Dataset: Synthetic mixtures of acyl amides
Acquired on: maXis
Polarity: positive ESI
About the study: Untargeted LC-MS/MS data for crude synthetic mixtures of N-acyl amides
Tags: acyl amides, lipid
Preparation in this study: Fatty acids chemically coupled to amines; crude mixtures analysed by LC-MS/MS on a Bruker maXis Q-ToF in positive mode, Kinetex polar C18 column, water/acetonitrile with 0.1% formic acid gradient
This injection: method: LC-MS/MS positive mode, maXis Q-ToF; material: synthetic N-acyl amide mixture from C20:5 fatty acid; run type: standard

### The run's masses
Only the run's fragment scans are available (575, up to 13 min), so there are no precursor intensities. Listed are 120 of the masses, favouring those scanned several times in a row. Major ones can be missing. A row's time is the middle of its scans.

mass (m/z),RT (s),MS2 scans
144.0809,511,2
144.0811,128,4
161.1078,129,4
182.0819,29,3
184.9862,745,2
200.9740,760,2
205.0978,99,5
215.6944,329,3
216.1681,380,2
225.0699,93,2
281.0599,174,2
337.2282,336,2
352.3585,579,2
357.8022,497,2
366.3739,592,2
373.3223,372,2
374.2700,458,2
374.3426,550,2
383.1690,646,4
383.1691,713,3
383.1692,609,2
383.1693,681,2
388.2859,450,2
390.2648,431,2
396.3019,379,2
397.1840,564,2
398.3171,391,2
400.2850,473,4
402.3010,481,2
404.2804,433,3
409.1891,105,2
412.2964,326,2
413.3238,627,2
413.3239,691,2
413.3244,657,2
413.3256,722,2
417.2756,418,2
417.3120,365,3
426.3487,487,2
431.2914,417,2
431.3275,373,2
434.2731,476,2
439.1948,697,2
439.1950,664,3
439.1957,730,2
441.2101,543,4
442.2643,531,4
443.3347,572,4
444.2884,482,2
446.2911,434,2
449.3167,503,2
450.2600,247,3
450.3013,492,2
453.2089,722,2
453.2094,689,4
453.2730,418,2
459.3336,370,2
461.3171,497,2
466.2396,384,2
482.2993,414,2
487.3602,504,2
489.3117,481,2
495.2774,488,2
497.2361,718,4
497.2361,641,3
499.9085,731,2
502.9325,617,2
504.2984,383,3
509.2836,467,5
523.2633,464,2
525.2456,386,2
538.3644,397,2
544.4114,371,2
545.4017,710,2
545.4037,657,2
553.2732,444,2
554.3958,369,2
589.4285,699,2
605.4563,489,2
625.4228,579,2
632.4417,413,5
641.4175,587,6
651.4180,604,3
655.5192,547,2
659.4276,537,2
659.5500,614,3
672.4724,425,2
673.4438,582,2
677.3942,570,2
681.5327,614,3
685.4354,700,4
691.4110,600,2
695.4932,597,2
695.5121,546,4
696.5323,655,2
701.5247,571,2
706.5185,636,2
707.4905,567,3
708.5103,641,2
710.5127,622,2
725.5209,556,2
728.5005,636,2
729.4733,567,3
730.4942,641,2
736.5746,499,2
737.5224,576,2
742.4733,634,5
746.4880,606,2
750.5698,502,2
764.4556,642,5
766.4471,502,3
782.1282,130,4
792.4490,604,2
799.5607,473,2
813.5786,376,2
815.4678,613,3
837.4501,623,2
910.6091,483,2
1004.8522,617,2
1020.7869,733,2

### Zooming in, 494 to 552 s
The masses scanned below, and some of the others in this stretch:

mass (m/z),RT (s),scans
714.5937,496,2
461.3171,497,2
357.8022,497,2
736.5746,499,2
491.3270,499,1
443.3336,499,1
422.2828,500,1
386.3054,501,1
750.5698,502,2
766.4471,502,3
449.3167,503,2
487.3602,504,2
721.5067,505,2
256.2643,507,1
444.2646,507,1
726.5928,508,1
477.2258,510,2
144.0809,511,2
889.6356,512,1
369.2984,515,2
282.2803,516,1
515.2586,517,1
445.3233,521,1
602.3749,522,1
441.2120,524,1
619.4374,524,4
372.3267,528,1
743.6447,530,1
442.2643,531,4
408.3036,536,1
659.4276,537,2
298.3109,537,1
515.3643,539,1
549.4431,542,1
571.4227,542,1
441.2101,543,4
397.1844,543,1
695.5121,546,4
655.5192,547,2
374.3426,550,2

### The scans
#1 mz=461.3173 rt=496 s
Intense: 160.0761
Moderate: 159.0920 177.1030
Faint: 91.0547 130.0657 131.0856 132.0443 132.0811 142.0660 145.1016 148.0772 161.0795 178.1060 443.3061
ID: A weak lead: FA 20:5 amide of serotonin, C30H40N2O2, [M+H]+. Confidence 0.51.
Peaks: 443.3061 C30H39N2O+ loss of H2O; 177.1030 C10H13N2O+; 160.0761 C10H10NO+; 159.0920 C10H11N2+; 132.0811 C9H10N+; 132.0443 C8H6NO+; 130.0657 C9H8N+

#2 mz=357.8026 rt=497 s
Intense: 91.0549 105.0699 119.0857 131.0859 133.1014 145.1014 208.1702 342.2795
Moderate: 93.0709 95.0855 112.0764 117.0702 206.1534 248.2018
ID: By mass alone: 145.1014 C11H13+, 133.1014 C10H13+, 131.0859 C10H11+, 119.0857 C9H11+, 117.0702 C9H9+, 112.0764 C6H10NO+, 105.0699 C8H9+, 95.0855 C7H11+, 91.0549 C7H7+. Commonly read as 91.0549 (benzyl or tropylium), though other structures fit. No formula scored well. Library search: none.

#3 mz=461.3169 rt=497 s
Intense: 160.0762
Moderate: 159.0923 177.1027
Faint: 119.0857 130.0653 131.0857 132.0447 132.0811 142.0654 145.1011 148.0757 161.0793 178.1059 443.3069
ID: A weak lead: FA 20:5 amide of serotonin, C30H40N2O2, [M+H]+. Confidence 0.51.
Peaks: 177.1027 C10H13N2O+; 160.0762 C10H10NO+; 159.0923 C10H11N2+; 148.0757 C9H10NO+; 142.0654 C10H8N+; 132.0811 C9H10N+; 132.0447 C8H6NO+; 130.0653 C9H8N+

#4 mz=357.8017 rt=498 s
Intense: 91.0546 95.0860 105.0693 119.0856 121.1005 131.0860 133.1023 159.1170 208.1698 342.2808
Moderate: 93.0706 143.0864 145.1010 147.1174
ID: By mass alone: 147.1174 C11H15+, 145.1010 C11H13+, 143.0864 C11H11+, 131.0860 C10H11+, 119.0856 C9H11+, 95.0860 C7H11+, 93.0706 C7H9+, 91.0546 C7H7+. Commonly read as 91.0546 (benzyl or tropylium), though other structures fit. No formula scored well. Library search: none.

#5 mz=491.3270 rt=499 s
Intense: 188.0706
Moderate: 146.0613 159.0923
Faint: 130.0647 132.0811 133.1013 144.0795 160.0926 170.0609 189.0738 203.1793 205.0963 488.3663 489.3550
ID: Ion C31H43N2O3+, likely [M+H]+ of C31H42N2O3; structure open. Confidence 0.97. Class: Carboxylic acids and derivatives.
Peaks: 203.1793 C15H23+; 188.0706 C11H10NO2+; 170.0609 C11H8NO+; 159.0923 C10H11N2+; 146.0613 C9H8NO+; 133.1013 C10H13+; 132.0811 C9H10N+; 130.0647 C9H8N+

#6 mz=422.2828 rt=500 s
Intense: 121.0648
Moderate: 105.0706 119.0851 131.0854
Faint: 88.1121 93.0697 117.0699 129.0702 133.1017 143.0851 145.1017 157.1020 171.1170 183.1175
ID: The ion is C26H36N3O2+. Confidence 0.98.
Peaks: 183.1175 C14H15+; 171.1170 C13H15+; 157.1020 C12H13+; 145.1017 C11H13+; 143.0851 C11H11+; 133.1017 C10H13+; 131.0854 C10H11+; 129.0702 C10H9+; 121.0648 C8H9O+; 119.0851 C9H11+; 117.0699 C9H9+; 105.0706 C8H9+; 93.0697 C7H9+; 88.1121 C5H14N+

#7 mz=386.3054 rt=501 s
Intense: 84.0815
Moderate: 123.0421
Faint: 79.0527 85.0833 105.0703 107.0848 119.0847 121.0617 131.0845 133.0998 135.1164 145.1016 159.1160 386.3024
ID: Best ion formula, uncertain: C25H40NO2+. Confidence 0.55.
Peaks: 386.3024 precursor; 145.1016 C11H13+; 135.1164 C10H15+; 107.0848 C8H11+; 105.0703 C8H9+; 84.0815 C5H10N+

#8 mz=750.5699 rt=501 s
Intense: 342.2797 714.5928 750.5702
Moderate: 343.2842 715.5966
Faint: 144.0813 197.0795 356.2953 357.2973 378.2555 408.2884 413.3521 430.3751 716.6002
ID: Losses from the precursor: HCl to 714.5928. By mass alone: 144.0813 C10H10N+. No formula scored well. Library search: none.

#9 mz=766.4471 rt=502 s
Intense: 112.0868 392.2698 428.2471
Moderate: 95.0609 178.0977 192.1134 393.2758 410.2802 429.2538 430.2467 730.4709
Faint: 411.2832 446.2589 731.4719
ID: Losses from the precursor: HCl to 730.4709. By mass alone: 112.0868 C5H10N3+, 95.0609 C5H7N2+. No formula scored well. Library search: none.

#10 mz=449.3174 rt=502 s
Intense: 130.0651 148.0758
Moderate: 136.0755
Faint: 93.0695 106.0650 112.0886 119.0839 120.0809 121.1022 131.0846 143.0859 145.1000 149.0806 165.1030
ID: Best ion formula, uncertain: C29H41N2O2+. Confidence 0.71.
Peaks: 165.1030 C9H13N2O+; 148.0758 C9H10NO+; 143.0859 C11H11+; 136.0755 C8H10NO+; 130.0651 C9H8N+; 121.1022 C9H13+; 120.0809 C8H10N+; 106.0650 C7H8N+; 93.0695 C7H9+
Ranked candidates for C29H40N2O2 [M+H]+: CCC=CCC=CCC=CCC=CCC=CCCCC(=O)NCCC(=O)c1ccccc1N (in silico) 17%; not listed 83%

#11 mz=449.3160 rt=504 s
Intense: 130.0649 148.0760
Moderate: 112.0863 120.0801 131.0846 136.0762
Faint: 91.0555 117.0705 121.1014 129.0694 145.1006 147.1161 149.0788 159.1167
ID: Best ion formula, uncertain: C29H41N2O2+. Confidence 0.71.
Peaks: 159.1167 C12H15+; 148.0760 C9H10NO+; 145.1006 C11H13+; 136.0762 C8H10NO+; 130.0649 C9H8N+; 129.0694 C10H9+; 121.1014 C9H13+; 120.0801 C8H10N+; 117.0705 C9H9+
Ranked candidates for C29H40N2O2 [M+H]+: CCC=CCC=CCC=CCC=CCC=CCCCC(=O)NCCC(=O)c1ccccc1N (in silico) 17%; not listed 83%

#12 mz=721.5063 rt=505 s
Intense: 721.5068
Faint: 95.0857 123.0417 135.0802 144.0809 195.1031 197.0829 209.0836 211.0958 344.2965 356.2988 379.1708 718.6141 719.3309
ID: By mass alone: 144.0809 C10H10N+, 95.0857 C7H11+. No formula scored well. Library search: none.

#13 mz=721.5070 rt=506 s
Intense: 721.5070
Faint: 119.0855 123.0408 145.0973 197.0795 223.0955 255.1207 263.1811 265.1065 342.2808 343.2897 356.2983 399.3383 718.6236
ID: By mass alone: 145.0973 C6H13N2O2+, 119.0855 C9H11+. No formula scored well. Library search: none.

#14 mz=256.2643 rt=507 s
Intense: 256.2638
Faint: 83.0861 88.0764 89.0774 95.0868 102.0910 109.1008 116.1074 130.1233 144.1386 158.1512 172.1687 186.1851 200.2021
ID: [M+H]+ of C16H33NO; probably Palmitamide, CCCCCCCCCCCCCCCC(N)=O or a near isomer. Confidence 0.75. Class: Fatty Acyls.
Peaks: 256.2638 precursor; 200.2021 C12H26NO+ loss of C4H8; 186.1851 C11H24NO+ loss of C5H10; 144.1386 C8H18NO+ loss of C8H16; 130.1233 C7H16NO+ loss of C9H18; 116.1074 C6H14NO+ loss of C10H20; 109.1008 C8H13+; 102.0910 C5H12NO+ loss of C11H22; 88.0764 C4H10NO+ loss of C12H24; 83.0861 C6H11+ loss of C10H23NO

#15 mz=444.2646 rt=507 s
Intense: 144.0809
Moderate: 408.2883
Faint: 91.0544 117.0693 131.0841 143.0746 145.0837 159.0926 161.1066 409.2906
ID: Best ion formula, uncertain: C28H34N3O2+. Confidence 0.68.
Peaks: 144.0809 C10H10N+

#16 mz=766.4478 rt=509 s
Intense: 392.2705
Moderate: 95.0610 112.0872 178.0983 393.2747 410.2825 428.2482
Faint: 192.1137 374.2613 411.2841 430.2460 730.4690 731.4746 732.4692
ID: Losses from the precursor: HCl to 730.4690. By mass alone: 112.0872 C5H10N3+, 95.0610 C5H7N2+. No formula scored well. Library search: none.

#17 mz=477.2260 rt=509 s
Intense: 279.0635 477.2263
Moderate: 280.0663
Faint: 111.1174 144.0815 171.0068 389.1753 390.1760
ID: By mass alone: 144.0815 C10H10N+, 111.1174 C8H15+. No formula scored well. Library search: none.

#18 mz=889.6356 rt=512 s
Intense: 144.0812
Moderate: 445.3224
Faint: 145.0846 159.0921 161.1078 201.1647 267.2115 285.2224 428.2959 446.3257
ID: Ion C60H81N4O2+, likely [2M+H]+ of C30H40N2O; structure open. Another ion of the same compound would help confirm this. Confidence 0.74.
Peaks: 445.3224 C30H41N2O+; 285.2224 C20H29O+; 161.1078 C10H13N2+; 144.0812 C10H10N+

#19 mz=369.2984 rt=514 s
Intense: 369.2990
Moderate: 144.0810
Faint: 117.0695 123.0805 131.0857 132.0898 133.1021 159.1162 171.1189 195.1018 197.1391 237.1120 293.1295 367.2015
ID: By mass alone: 144.0810 C10H10N+, 133.1021 C10H13+, 131.0857 C10H11+, 117.0695 C9H9+. No formula scored well. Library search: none.

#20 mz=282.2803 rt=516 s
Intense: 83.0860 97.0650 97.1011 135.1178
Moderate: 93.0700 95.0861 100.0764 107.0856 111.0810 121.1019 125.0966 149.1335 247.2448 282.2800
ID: A weak lead: FA 18:1 amide, C18H35NO, [M+H]+. Confidence 0.52.
Peaks: 282.2800 precursor; 149.1335 C11H17+; 135.1178 C10H15+; 125.0966 C8H13O+ loss of C10H23N; 121.1019 C9H13+; 111.0810 C7H11O+ loss of C11H25N; 107.0856 C8H11+; 100.0764 C5H10NO+ loss of C13H26; 97.1011 C7H13+ loss of C11H23NO; 97.0650 C6H9O+ loss of C12H27N; 95.0861 C7H11+ loss of C11H25NO; 93.0700 C7H9+; 83.0860 C6H11+ loss of C12H25NO

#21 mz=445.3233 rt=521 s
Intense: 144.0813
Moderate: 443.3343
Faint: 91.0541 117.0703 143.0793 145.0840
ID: Ion C30H41N2O+, likely [M+H]+ of C30H40N2O; structure open. Confidence 0.96.
Peaks: 144.0813 C10H10N+

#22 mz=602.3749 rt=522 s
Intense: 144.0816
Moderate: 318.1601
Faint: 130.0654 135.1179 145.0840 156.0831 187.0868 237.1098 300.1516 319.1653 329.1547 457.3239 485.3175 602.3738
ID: Best ion formula, uncertain: C40H48N3O2+. Confidence 0.54.
Peaks: 602.3738 precursor; 485.3175 C32H41N2O2+ loss of C8H7N; 457.3239 C31H41N2O+ loss of C9H7NO; 318.1601 C20H20N3O+; 187.0868 C11H11N2O+; 144.0816 C10H10N+; 130.0654 C9H8N+

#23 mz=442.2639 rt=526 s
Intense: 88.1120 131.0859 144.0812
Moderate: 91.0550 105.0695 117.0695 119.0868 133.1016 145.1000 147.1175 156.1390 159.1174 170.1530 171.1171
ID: Best ion formula, uncertain: C23H40NO5S+. This spectrum alone may not be enough to confirm it. Confidence 0.58.
Peaks: 171.1171 C13H15+; 159.1174 C12H15+; 156.1390 C9H18NO+; 147.1175 C11H15+; 144.0812 C10H10N+; 133.1016 C10H13+; 131.0859 C10H11+; 119.0868 C9H11+; 117.0695 C9H9+; 105.0695 C8H9+; 91.0550 C7H7+; 88.1120 C5H14N+

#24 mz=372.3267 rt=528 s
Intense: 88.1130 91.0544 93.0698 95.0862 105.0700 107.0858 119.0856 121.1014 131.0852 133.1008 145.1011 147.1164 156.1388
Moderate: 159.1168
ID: *NCCCCC with * = one 20:5 acyl chain, C25H41NO, [M+H]+ (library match).
Peaks: 159.1168 C12H15+; 156.1388 C9H18NO+; 147.1164 C11H15+; 145.1011 C11H13+; 133.1008 C10H13+; 131.0852 C10H11+; 121.1014 C9H13+; 119.0856 C9H11+; 107.0858 C8H11+; 105.0700 C8H9+; 95.0862 C7H11+; 93.0698 C7H9+; 91.0544 C7H7+; 88.1130 C5H14N+

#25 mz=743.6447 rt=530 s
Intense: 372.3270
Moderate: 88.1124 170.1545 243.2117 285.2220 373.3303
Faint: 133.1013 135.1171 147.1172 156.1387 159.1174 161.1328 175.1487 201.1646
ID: Elutes with scan 24, and the two masses fit one molecule, C25H41NO, as [M+H]+ there and [2M+H]+ here. Going by this scan only: Possibly a dimer of the ion at 372.3270. By mass alone: 170.1545 C10H20NO+, 161.1328 C12H17+, 159.1174 C12H15+, 156.1387 C9H18NO+, 147.1172 C11H15+, 135.1171 C10H15+, 133.1013 C10H13+, 88.1124 C5H14N+. Tentative formulas, best first: C50H83N2O2+, score 0.11. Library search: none.

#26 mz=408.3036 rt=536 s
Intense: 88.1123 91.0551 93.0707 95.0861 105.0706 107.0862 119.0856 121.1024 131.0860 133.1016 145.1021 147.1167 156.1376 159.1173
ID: Level 4: C26H38N3O+.
Peaks: 159.1173 C12H15+; 147.1167 C11H15+; 145.1021 C11H13+; 133.1016 C10H13+; 131.0860 C10H11+; 121.1024 C9H13+; 119.0856 C9H11+; 107.0862 C8H11+; 105.0706 C8H9+; 95.0861 C7H11+; 93.0707 C7H9+; 91.0551 C7H7+; 88.1123 C5H14N+

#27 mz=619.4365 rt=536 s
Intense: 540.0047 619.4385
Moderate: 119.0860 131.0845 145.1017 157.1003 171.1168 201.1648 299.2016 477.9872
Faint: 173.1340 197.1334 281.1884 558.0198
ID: Best ion formula, uncertain: C40H59O5+.

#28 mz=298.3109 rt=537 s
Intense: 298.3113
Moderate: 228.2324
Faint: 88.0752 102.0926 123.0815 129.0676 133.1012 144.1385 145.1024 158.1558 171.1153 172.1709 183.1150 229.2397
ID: Tentative formulas, best first: C19H40NO+, score 0.76. The first would be C19H39NO as [M+H]+. If C19H40NO+: assigned product ions: 228.2324 C14H30NO+, 172.1709 C10H22NO+, 144.1385 C8H18NO+, 88.0752 C4H10NO+. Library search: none.

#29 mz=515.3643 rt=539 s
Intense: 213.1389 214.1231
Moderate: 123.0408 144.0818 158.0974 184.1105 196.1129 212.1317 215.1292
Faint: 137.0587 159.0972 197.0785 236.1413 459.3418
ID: By mass alone: 158.0974 C11H12N+, 144.0818 C10H10N+. No formula scored well. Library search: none.

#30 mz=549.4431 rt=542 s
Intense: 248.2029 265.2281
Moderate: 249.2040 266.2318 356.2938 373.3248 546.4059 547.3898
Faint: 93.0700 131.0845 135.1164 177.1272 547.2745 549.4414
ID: By mass alone: 93.0700 C7H9+. No formula scored well. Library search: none.

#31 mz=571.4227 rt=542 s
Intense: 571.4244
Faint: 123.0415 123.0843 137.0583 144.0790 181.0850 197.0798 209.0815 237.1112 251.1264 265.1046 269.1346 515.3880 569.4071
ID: No formula scored well. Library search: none.

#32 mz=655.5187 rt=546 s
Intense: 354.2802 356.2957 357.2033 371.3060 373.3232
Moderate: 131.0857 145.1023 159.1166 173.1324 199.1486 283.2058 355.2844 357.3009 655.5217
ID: By mass alone: 173.1324 C13H17+, 159.1166 C12H15+, 131.0857 C10H11+. No formula scored well. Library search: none.

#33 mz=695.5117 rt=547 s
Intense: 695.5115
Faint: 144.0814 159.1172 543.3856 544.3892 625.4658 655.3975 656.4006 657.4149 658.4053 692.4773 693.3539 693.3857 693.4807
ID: By mass alone: 159.1172 C12H15+, 144.0814 C10H10N+. No formula scored well. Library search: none.

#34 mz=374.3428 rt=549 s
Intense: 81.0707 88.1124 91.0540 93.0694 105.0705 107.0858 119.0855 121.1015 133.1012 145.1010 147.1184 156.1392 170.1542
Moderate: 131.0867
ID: Ion C25H44NO+, likely [M+H]+ of C25H43NO; structure open. Confidence 0.92.
Peaks: 170.1542 C10H20NO+; 156.1392 C9H18NO+; 145.1010 C11H13+; 133.1012 C10H13+; 131.0867 C10H11+; 121.1015 C9H13+; 119.0855 C9H11+; 107.0858 C8H11+; 105.0705 C8H9+; 93.0694 C7H9+; 91.0540 C7H7+; 88.1124 C5H14N+; 81.0707 C6H9+
Ranked candidates for C25H43NO [M+H]+: CCCCC=CCC=CCC=CCC=CCCCCC(=O)NCCCCC (in silico) 17%; not listed 83%

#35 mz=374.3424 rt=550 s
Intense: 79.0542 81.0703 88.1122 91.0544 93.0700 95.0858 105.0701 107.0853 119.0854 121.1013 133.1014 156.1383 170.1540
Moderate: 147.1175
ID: Ion C25H44NO+, likely [M+H]+ of C25H43NO; structure open. Confidence 0.93.
Peaks: 170.1540 C10H20NO+; 156.1383 C9H18NO+; 147.1175 C11H15+; 133.1014 C10H13+; 121.1013 C9H13+; 119.0854 C9H11+; 107.0853 C8H11+; 105.0701 C8H9+; 95.0858 C7H11+; 93.0700 C7H9+; 91.0544 C7H7+; 88.1122 C5H14N+; 81.0703 C6H9+; 79.0542 C6H7+
Ranked candidates for C25H43NO [M+H]+: CCCCC=CCC=CCC=CCC=CCCCCC(=O)NCCCCC (in silico) 17%; not listed 83%

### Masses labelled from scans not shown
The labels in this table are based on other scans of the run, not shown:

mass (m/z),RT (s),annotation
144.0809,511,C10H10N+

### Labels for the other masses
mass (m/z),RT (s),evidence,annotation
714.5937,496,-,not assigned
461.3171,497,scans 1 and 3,"tentatively FA 20:5 amide of serotonin, C30H40N2O2 [M+H]+"
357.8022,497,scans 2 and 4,not assigned
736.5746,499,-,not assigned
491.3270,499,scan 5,probably C31H42N2O3 [M+H]+
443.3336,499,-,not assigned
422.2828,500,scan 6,C26H36N3O2+
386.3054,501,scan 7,tentatively C25H40NO2+
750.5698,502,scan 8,not assigned
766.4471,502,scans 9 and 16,not assigned
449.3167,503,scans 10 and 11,tentatively C29H41N2O2+
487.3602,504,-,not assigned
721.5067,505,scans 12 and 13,not assigned
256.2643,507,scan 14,"likely Palmitamide or an isomer, C16H33NO [M+H]+, usually a lab contaminant"
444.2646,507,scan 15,tentatively C28H34N3O2+
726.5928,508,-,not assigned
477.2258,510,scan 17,not assigned
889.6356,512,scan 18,probably C30H40N2O [2M+H]+
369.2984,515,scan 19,not assigned
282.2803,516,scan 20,"tentatively FA 18:1 amide, C18H35NO [M+H]+, usually a lab contaminant"
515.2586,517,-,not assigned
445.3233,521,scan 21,probably C30H40N2O [M+H]+
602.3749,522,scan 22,tentatively C40H48N3O2+
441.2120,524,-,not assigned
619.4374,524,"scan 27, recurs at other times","tentatively C40H59O5+ (perhaps background, or a peak's tail)"
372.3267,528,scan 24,probably C25H41NO [M+H]+
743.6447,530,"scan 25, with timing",probably [2M+H]+ of the molecule that gives 372.3267 (C25H41NO)
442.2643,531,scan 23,tentatively C23H40NO5S+
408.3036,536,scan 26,C26H38N3O+
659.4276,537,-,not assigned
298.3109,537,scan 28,not assigned
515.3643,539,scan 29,not assigned
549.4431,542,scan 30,not assigned
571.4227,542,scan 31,not assigned
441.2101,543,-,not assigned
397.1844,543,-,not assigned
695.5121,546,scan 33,not assigned
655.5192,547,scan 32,not assigned
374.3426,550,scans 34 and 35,probably C25H43NO [M+H]+

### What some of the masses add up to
- At 528 s, 2 masses probably come from one molecule, C25H41NO: 372.3267 [M+H]+ and 743.6447 [2M+H]+.